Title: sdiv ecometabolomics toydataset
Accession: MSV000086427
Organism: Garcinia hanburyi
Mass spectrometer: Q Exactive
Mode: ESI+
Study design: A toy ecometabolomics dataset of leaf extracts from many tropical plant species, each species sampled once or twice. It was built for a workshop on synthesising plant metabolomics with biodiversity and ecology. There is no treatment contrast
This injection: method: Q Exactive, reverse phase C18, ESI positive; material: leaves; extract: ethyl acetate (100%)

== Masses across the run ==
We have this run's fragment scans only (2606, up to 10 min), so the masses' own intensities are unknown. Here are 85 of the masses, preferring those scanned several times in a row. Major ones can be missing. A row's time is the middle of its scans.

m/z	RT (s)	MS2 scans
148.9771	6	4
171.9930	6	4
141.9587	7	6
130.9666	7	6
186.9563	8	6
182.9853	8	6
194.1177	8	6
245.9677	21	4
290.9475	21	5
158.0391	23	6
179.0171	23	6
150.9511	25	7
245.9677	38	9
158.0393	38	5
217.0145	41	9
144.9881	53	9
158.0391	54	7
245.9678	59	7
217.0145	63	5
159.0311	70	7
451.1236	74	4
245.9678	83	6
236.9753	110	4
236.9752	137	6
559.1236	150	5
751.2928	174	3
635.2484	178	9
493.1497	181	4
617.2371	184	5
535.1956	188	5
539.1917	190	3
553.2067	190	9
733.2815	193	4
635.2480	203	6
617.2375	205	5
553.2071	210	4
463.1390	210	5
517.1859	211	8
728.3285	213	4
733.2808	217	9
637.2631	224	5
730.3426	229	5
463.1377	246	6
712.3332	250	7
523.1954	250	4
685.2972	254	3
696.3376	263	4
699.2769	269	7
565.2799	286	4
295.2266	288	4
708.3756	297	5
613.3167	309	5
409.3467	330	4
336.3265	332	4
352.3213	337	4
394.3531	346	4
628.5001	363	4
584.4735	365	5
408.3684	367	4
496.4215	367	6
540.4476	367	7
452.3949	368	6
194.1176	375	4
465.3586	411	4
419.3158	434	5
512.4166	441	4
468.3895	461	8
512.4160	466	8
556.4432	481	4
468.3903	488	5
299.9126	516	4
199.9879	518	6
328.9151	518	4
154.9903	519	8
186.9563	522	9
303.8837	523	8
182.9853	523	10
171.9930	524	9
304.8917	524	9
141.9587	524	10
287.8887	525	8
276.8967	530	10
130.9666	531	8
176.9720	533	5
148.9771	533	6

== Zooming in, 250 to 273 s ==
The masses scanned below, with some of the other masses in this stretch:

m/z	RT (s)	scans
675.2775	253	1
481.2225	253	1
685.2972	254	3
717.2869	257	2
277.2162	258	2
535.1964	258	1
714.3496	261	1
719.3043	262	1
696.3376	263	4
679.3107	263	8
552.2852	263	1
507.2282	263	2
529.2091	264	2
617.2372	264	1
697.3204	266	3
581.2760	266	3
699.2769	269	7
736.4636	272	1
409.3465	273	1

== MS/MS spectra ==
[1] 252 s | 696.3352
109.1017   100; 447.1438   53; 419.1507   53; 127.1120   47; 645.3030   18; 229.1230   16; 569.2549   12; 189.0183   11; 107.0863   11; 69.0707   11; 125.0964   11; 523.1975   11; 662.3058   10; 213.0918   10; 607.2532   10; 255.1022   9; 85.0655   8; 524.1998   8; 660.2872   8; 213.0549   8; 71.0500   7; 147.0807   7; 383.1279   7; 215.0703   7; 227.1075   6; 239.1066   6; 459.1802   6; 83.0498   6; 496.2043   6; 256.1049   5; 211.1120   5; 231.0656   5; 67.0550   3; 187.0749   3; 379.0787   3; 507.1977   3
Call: By mass alone: 109.1017 C8H13+, 107.0863 C8H11+, 85.0655 C5H9O+, 83.0498 C5H7O+, 71.0500 C4H7O+, 69.0707 C5H9+. No confident formula. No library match.

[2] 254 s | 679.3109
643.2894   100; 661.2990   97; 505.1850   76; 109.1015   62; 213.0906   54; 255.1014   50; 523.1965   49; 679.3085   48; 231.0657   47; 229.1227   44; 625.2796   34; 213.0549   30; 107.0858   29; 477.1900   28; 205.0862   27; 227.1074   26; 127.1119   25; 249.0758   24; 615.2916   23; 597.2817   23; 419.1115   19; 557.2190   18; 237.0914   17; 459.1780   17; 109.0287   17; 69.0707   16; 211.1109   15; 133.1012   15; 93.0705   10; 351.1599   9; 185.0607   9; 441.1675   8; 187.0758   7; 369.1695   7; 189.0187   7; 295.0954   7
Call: Ion C38H47O11+, likely [M+H]+ of C38H46O11; structure open.
Candidates for C38H46O11 [M+H]+, with the chance of each:
- 0.19 CC(=CCC12OC(C)(C)C3CC(C=C4C(=O)c5c(O)c6c(c(CC(O)C(C)(C)O)c5OC431)OC(C)(CC=CC(C)(C)O)C=C6)C2=O)OC=O
- 0.81 something else
Peak formulas, by exact mass:
- 679.3085 precursor
- 661.2990 C38H45O10+
- 643.2894 C38H43O9+
- 625.2796 C38H41O8+
- 523.1965 C29H31O9+
- 505.1850 C29H29O8+
- 477.1900 C28H29O7+
- 419.1115 C24H19O7+
- 369.1695 C22H25O5+
- 351.1599 C22H23O4+
- 255.1014 C16H15O3+
- 249.0758 C13H13O5+
- 237.0914 C16H13O2+
- 231.0657 C13H11O4+
- 229.1227 C15H17O2+
- 227.1074 C15H15O2+
- 213.0906 C14H13O2+
- 213.0549 C13H9O3+
- 205.0862 C12H13O3+
- 187.0758 C12H11O2+
- 185.0607 C12H9O2+
- 133.1012 C10H13+
- 127.1119 C8H15O+
- 109.1015 C8H13+
- 109.0287 C6H5O2+
- 107.0858 C8H11+
- 93.0705 C7H9+
- 69.0707 C5H9+

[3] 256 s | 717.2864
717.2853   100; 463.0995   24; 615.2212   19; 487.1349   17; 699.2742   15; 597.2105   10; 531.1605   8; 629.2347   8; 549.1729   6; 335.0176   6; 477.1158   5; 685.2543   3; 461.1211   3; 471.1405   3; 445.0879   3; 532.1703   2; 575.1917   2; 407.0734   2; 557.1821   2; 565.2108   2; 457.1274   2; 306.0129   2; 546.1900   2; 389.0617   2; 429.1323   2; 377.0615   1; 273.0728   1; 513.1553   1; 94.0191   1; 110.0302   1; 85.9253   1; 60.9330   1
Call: Formula candidates: C36H44ClF2N4O7+, score 0.74; C35H45N2O14+, score 0.25. Top candidate: [M+H]+ of C36H43ClF2N4O7. If C36H44ClF2N4O7+: fragment formulas: 699.2742 C36H42ClF2N4O6+, 575.1917 C33H30ClF2N2O3+, 549.1729 C26H28ClF2N4O5+, 532.1703 C28H29ClF2NO5+, 463.0995 C21H18ClF2N4O4+. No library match.

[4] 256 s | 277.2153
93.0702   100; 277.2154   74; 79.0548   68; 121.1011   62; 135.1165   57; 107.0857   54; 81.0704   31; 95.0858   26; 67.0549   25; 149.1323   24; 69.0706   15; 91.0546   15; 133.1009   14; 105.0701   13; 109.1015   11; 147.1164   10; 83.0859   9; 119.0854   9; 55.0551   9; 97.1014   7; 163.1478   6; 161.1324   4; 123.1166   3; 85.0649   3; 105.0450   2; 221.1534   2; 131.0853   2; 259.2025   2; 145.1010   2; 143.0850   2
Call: FA 18:3;O, C18H30O3, [M+H-H2O]+ (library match).
Peak formulas, by exact mass:
- 277.2154 precursor
- 221.1534 C14H21O2+
- 163.1478 C12H19+
- 161.1324 C12H17+
- 149.1323 C11H17+
- 147.1164 C11H15+
- 145.1010 C11H13+
- 143.0850 C11H11+
- 135.1165 C10H15+
- 133.1009 C10H13+
- 131.0853 C10H11+
- 123.1166 C9H15+
- 121.1011 C9H13+
- 119.0854 C9H11+
- 109.1015 C8H13+
- 107.0857 C8H11+
- 105.0701 C8H9+
- 97.1014 C7H13+
- 95.0858 C7H11+
- 93.0702 C7H9+
- 91.0546 C7H7+
- 85.0649 C5H9O+
- 83.0859 C6H11+
- 81.0704 C6H9+
- 79.0548 C6H7+
- 69.0706 C5H9+
- 67.0549 C5H7+
- 55.0551 C4H7+

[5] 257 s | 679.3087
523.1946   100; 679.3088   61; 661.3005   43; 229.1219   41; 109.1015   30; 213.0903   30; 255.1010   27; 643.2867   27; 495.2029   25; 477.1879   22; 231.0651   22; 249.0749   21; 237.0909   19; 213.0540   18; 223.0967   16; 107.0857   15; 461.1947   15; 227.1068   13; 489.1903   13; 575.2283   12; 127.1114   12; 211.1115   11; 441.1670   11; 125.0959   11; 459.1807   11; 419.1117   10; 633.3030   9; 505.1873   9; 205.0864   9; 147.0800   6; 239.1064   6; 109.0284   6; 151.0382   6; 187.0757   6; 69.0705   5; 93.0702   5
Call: Ion C38H47O11+, likely [M+H]+ of C38H46O11; structure open.
Candidates for C38H46O11 [M+H]+, with the chance of each:
- 0.19 CC(=CCC12OC(C)(C)C3CC(C=C4C(=O)c5c(O)c6c(c(CC(O)C(C)(C)O)c5OC431)OC(C)(CC=CC(C)(C)O)C=C6)C2=O)OC=O
- 0.81 something else
Peak formulas, by exact mass:
- 679.3088 precursor
- 661.3005 C38H45O10+
- 575.2283 C33H35O9+
- 523.1946 C29H31O9+
- 505.1873 C29H29O8+
- 495.2029 C28H31O8+
- 489.1903 C29H29O7+
- 461.1947 C28H29O6+
- 459.1807 C28H27O6+
- 419.1117 C24H19O7+
- 255.1010 C16H15O3+
- 239.1064 C16H15O2+
- 237.0909 C16H13O2+
- 231.0651 C13H11O4+
- 229.1219 C15H17O2+
- 227.1068 C15H15O2+
- 223.0967 C12H15O4+
- 213.0903 C14H13O2+
- 213.0540 C13H9O3+
- 211.1115 C15H15O+
- 205.0864 C12H13O3+
- 187.0757 C12H11O2+
- 147.0800 C10H11O+
- 127.1114 C8H15O+
- 125.0959 C8H13O+
- 109.1015 C8H13+
- 109.0284 C6H5O2+
- 107.0857 C8H11+
- 93.0702 C7H9+
- 69.0705 C5H9+

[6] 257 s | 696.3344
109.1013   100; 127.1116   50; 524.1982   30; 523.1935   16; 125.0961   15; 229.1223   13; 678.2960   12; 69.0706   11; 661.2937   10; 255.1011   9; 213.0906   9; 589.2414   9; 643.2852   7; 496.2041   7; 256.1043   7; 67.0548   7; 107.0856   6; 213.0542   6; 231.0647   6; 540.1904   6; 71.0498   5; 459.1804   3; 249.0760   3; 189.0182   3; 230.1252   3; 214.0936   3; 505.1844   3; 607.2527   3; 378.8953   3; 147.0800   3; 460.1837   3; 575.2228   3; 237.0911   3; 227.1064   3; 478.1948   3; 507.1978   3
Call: By mass alone: 109.1013 C8H13+, 107.0856 C8H11+, 71.0498 C4H7O+, 69.0706 C5H9+, 67.0548 C5H7+. Formula candidates: C45H46NO6+, score 0.10. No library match.

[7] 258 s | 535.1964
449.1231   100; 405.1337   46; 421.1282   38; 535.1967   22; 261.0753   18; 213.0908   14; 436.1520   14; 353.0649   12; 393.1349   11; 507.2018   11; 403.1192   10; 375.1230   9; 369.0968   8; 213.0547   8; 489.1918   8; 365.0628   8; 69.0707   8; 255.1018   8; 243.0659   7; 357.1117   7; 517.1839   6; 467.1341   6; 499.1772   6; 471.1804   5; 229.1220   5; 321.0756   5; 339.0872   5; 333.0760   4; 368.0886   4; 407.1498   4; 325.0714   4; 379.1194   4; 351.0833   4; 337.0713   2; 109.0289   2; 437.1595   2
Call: Ion formula probably C30H31O9+.
Peak formulas, by exact mass:
- 535.1967 precursor
- 507.2018 C29H31O8+
- 499.1772 C30H27O7+
- 489.1918 C29H29O7+
- 471.1804 C29H27O6+
- 467.1341 C25H23O9+
- 449.1231 C25H21O8+
- 436.1520 C25H24O7+•
- 421.1282 C24H21O7+
- 407.1498 C24H23O6+
- 405.1337 C24H21O6+
- 403.1192 C24H19O6+
- 393.1349 C23H21O6+
- 375.1230 C23H19O5+
- 369.0968 C20H17O7+
- 357.1117 C23H17O4+
- 353.0649 C19H13O7+
- 339.0872 C19H15O6+
- 333.0760 C20H13O5+
- 321.0756 C19H13O5+
- 261.0753 C14H13O5+
- 255.1018 C16H15O3+
- 243.0659 C14H11O4+
- 229.1220 C15H17O2+
- 213.0908 C14H13O2+
- 213.0547 C13H9O3+
- 69.0707 C5H9+

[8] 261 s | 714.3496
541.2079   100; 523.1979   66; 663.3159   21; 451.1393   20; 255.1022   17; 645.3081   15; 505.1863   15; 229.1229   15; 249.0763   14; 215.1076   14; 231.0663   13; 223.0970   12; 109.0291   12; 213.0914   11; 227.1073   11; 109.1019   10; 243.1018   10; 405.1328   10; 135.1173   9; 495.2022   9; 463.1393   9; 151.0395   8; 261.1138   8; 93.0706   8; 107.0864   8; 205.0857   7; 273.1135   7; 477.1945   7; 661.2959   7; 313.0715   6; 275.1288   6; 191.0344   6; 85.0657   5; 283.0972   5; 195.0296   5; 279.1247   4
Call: By mass alone: 135.1173 C10H15+, 109.1019 C8H13+, 109.0291 C6H5O2+, 107.0864 C8H11+, 93.0706 C7H9+, 85.0657 C5H9O+. Formula candidates: C38H52NO12+, score 0.23. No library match.

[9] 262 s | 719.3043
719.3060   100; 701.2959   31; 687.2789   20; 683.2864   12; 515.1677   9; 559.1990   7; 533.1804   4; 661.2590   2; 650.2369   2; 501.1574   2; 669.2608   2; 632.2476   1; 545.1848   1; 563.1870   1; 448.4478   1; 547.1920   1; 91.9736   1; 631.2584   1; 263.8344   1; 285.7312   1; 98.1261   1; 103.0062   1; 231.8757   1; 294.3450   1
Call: Mass differences fit H2O to 701.2959, CH4O to 687.2789, 2 H2O to 683.2864. Formula candidates: C39H44N4NaO8+, score 0.13. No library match.

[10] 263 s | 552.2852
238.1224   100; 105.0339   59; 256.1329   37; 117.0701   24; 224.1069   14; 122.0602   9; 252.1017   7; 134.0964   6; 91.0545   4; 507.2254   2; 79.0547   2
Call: Ion C34H38N3O4+, likely [M+NH4]+ of C34H34N2O4; structure open.
Candidates for C34H34N2O4 [M+NH4]+, with the chance of each:
- 0.14 O=C(NC(COC(=O)C(CCCc1ccccc1)NC(=O)c1ccccc1)Cc1ccccc1)c1ccccc1 (in silico)
- 0.86 something else
Peak formulas, by exact mass:
- 256.1329 C16H18NO2+
- 252.1017 C16H14NO2+
- 238.1224 C16H16NO+
- 224.1069 C15H14NO+
- 134.0964 C9H12N+
- 122.0602 C7H8NO+
- 117.0701 C9H9+
- 105.0339 C7H5O+

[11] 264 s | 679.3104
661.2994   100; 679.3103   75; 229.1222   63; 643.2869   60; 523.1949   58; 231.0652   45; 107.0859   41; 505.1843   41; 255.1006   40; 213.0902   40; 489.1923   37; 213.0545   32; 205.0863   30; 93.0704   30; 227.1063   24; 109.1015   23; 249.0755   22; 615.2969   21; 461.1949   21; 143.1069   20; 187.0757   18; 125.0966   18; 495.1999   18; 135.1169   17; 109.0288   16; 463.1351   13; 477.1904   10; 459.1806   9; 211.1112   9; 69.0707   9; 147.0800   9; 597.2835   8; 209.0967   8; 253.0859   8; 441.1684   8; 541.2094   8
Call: Ion C38H47O11+, likely [M+H]+ of C38H46O11; structure open.
Candidates for C38H46O11 [M+H]+, with the chance of each:
- 0.19 CC(=CCC12OC(C)(C)C3CC(C=C4C(=O)c5c(O)c6c(c(CC(O)C(C)(C)O)c5OC431)OC(C)(CC=CC(C)(C)O)C=C6)C2=O)OC=O
- 0.81 something else
Peak formulas, by exact mass:
- 679.3103 precursor
- 661.2994 C38H45O10+
- 615.2969 C37H43O8+
- 597.2835 C37H41O7+
- 541.2094 C29H33O10+
- 523.1949 C29H31O9+
- 505.1843 C29H29O8+
- 495.1999 C28H31O8+
- 489.1923 C29H29O7+
- 477.1904 C28H29O7+
- 461.1949 C28H29O6+
- 459.1806 C28H27O6+
- 441.1684 C28H25O5+
- 253.0859 C16H13O3+
- 249.0755 C13H13O5+
- 231.0652 C13H11O4+
- 229.1222 C15H17O2+
- 227.1063 C15H15O2+
- 213.0545 C13H9O3+
- 211.1112 C15H15O+
- 209.0967 C15H13O+
- 205.0863 C12H13O3+
- 187.0757 C12H11O2+
- 147.0800 C10H11O+
- 143.1069 C8H15O2+
- 135.1169 C10H15+
- 125.0966 C8H13O+
- 109.1015 C8H13+
- 109.0288 C6H5O2+
- 107.0859 C8H11+
- 93.0704 C7H9+
- 69.0707 C5H9+

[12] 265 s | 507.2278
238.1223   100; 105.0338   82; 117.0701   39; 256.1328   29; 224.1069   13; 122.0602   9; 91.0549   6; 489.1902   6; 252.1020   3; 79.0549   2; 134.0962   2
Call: [M+H]+, C32H30N2O4, O=C(NC(COC(=O)C(Cc1ccccc1)NC(=O)c1ccccc1)Cc1ccccc1)c1ccccc1, Asperphenamate [level 2].
Peak formulas, by exact mass:
- 256.1328 C16H18NO2+
- 252.1020 C16H14NO2+
- 238.1223 C16H16NO+ (*CC(Cc1ccccc1)NC(=O)c1ccccc1)
- 224.1069 C15H14NO+ (*C(Cc1ccccc1)NC(=O)c1ccccc1)
- 134.0962 C9H12N+
- 122.0602 C7H8NO+ (*NC(=O)c1ccccc1)
- 117.0701 C9H9+
- 105.0338 C7H5O+ benzoyl
- 91.0549 C7H7+ benzyl/tropylium
- 79.0549 C6H7+ (*c1ccccc1)

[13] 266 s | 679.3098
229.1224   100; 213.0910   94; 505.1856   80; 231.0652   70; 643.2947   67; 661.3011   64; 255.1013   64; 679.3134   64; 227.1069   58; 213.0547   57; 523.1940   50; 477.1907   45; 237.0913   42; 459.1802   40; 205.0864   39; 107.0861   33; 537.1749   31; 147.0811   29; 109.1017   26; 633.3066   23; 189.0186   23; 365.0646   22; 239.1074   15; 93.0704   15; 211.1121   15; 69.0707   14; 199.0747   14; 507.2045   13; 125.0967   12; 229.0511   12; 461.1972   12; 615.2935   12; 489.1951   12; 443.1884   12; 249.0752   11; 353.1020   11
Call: Ion C38H47O11+, likely [M+H]+ of C38H46O11; structure open.
Candidates for C38H46O11 [M+H]+, with the chance of each:
- 0.19 CC(=CCC12OC(C)(C)C3CC(C=C4C(=O)c5c(O)c6c(c(CC(O)C(C)(C)O)c5OC431)OC(C)(CC=CC(C)(C)O)C=C6)C2=O)OC=O
- 0.81 something else
Peak formulas, by exact mass:
- 679.3134 precursor
- 661.3011 C38H45O10+
- 643.2947 C38H43O9+
- 633.3066 C37H45O9+
- 615.2935 C37H43O8+
- 537.1749 C29H29O10+
- 507.2045 C29H31O8+
- 505.1856 C29H29O8+
- 477.1907 C28H29O7+
- 461.1972 C28H29O6+
- 459.1802 C28H27O6+
- 443.1884 C28H27O5+
- 365.0646 C20H13O7+
- 353.1020 C20H17O6+
- 255.1013 C16H15O3+
- 249.0752 C13H13O5+
- 239.1074 C16H15O2+
- 237.0913 C16H13O2+
- 231.0652 C13H11O4+
- 229.1224 C15H17O2+
- 229.0511 C13H9O4+
- 227.1069 C15H15O2+
- 213.0910 C14H13O2+
- 213.0547 C13H9O3+
- 211.1121 C15H15O+
- 205.0864 C12H13O3+
- 147.0811 C10H11O+
- 125.0967 C8H13O+
- 109.1017 C8H13+
- 107.0861 C8H11+
- 93.0704 C7H9+
- 69.0707 C5H9+

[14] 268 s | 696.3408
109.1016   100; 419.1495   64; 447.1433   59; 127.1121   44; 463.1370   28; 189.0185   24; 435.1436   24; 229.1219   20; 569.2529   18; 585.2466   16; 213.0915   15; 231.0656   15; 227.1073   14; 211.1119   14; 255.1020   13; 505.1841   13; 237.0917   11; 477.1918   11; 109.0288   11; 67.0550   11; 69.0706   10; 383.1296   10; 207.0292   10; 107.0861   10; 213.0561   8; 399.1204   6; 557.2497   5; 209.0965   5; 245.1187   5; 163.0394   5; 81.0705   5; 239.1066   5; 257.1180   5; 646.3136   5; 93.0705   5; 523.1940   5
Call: By mass alone: 109.1016 C8H13+, 109.0288 C6H5O2+, 107.0861 C8H11+, 69.0706 C5H9+, 67.0550 C5H7+. Formula candidates: C38H50NO11+, score 0.09. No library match.

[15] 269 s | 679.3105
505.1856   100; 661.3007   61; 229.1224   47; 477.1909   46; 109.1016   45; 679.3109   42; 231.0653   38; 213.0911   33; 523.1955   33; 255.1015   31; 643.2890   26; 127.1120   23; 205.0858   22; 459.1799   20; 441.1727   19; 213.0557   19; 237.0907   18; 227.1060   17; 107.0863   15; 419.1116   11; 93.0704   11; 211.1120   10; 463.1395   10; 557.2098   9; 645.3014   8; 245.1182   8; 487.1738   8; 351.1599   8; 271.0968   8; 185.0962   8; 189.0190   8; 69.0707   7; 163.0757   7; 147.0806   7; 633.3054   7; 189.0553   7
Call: Ion C38H47O11+, likely [M+H]+ of C38H46O11; structure open.
Candidates for C38H46O11 [M+H]+, with the chance of each:
- 0.19 CC(=CCC12OC(C)(C)C3CC(C=C4C(=O)c5c(O)c6c(c(CC(O)C(C)(C)O)c5OC431)OC(C)(CC=CC(C)(C)O)C=C6)C2=O)OC=O
- 0.81 something else
Peak formulas, by exact mass:
- 679.3109 precursor
- 661.3007 C38H45O10+
- 643.2890 C38H43O9+
- 633.3054 C37H45O9+
- 523.1955 C29H31O9+
- 505.1856 C29H29O8+
- 487.1738 C29H27O7+
- 477.1909 C28H29O7+
- 463.1395 C26H23O8+
- 459.1799 C28H27O6+
- 441.1727 C28H25O5+
- 419.1116 C24H19O7+
- 351.1599 C22H23O4+
- 271.0968 C16H15O4+
- 255.1015 C16H15O3+
- 245.1182 C15H17O3+
- 237.0907 C16H13O2+
- 231.0653 C13H11O4+
- 229.1224 C15H17O2+
- 227.1060 C15H15O2+
- 213.0911 C14H13O2+
- 213.0557 C13H9O3+
- 211.1120 C15H15O+
- 205.0858 C12H13O3+
- 189.0553 C11H9O3+
- 185.0962 C13H13O+
- 163.0757 C10H11O2+
- 147.0806 C10H11O+
- 127.1120 C8H15O+
- 109.1016 C8H13+
- 107.0863 C8H11+
- 93.0704 C7H9+
- 69.0707 C5H9+

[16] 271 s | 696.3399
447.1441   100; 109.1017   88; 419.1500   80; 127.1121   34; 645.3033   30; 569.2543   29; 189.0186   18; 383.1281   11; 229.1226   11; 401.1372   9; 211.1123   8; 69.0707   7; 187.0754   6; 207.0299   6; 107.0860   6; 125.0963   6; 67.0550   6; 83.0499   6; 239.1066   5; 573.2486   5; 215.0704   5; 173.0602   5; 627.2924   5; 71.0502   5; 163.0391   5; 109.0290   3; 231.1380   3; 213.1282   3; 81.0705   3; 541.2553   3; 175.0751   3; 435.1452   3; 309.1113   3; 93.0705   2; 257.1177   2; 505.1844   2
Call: Ion formula probably C38H50NO11+. Another ion of the same compound would help confirm this.
Peak formulas, by exact mass:
- 569.2543 C35H37O7+
- 447.1441 C26H23O7+
- 419.1500 C25H23O6+
- 401.1372 C25H21O5+
- 239.1066 C16H15O2+
- 229.1226 C15H17O2+
- 215.0704 C13H11O3+
- 211.1123 C15H15O+
- 207.0299 C10H7O5+
- 187.0754 C12H11O2+
- 173.0602 C11H9O2+
- 163.0391 C9H7O3+
- 127.1121 C8H15O+
- 125.0963 C8H13O+
- 109.1017 C8H13+
- 107.0860 C8H11+
- 83.0499 C5H7O+
- 71.0502 C4H7O+
- 69.0707 C5H9+
- 67.0550 C5H7+

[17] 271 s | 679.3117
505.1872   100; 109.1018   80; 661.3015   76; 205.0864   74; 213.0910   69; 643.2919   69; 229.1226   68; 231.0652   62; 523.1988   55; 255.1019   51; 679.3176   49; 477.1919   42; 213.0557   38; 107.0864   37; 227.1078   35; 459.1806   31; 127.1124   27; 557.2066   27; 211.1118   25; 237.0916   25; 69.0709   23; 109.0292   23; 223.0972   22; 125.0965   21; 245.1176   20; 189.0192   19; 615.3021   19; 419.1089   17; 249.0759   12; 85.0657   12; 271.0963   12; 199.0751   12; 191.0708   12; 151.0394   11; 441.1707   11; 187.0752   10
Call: Ion C38H47O11+, likely [M+H]+ of C38H46O11; structure open.
Candidates for C38H46O11 [M+H]+, with the chance of each:
- 0.19 CC(=CCC12OC(C)(C)C3CC(C=C4C(=O)c5c(O)c6c(c(CC(O)C(C)(C)O)c5OC431)OC(C)(CC=CC(C)(C)O)C=C6)C2=O)OC=O
- 0.81 something else
Peak formulas, by exact mass:
- 679.3176 precursor
- 661.3015 C38H45O10+
- 643.2919 C38H43O9+
- 523.1988 C29H31O9+
- 505.1872 C29H29O8+
- 477.1919 C28H29O7+
- 459.1806 C28H27O6+
- 441.1707 C28H25O5+
- 271.0963 C16H15O4+
- 255.1019 C16H15O3+
- 249.0759 C13H13O5+
- 245.1176 C15H17O3+
- 237.0916 C16H13O2+
- 231.0652 C13H11O4+
- 229.1226 C15H17O2+
- 227.1078 C15H15O2+
- 223.0972 C12H15O4+
- 213.0910 C14H13O2+
- 213.0557 C13H9O3+
- 211.1118 C15H15O+
- 205.0864 C12H13O3+
- 199.0751 C13H11O2+
- 191.0708 C11H11O3+
- 187.0752 C12H11O2+
- 151.0394 C8H7O3+
- 127.1124 C8H15O+
- 125.0965 C8H13O+
- 109.1018 C8H13+
- 109.0292 C6H5O2+
- 107.0864 C8H11+
- 85.0657 C5H9O+
- 69.0709 C5H9+

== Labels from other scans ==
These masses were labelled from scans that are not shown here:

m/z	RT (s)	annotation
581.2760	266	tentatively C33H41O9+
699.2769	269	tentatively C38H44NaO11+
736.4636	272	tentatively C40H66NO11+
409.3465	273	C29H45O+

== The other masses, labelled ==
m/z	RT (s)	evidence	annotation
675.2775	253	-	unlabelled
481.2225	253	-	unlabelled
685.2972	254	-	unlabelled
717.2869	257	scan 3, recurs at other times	unlabelled (perhaps background, or a peak's tail)
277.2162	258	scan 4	putatively FA 18:3;O, C18H30O3 [M+H-H2O]+
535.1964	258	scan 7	tentatively C30H31O9+
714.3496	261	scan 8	unlabelled
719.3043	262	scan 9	unlabelled
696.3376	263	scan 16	tentatively C38H50NO11+
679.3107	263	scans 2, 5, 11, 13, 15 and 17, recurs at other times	probably C38H46O11 [M+H]+ (perhaps background, or a peak's tail)
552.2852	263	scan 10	probably C34H34N2O4 [M+NH4]+
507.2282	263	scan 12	putatively Asperphenamate, C32H30N2O4 [M+H]+
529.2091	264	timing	probably [M+Na]+ of the molecule that gives 507.2282 (putatively Asperphenamate)
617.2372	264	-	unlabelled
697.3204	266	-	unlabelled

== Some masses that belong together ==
- At 263 s, 2 masses probably come from one molecule, putatively Asperphenamate (C32H30N2O4): 507.2282 [M+H]+ and 529.2091 [M+Na]+.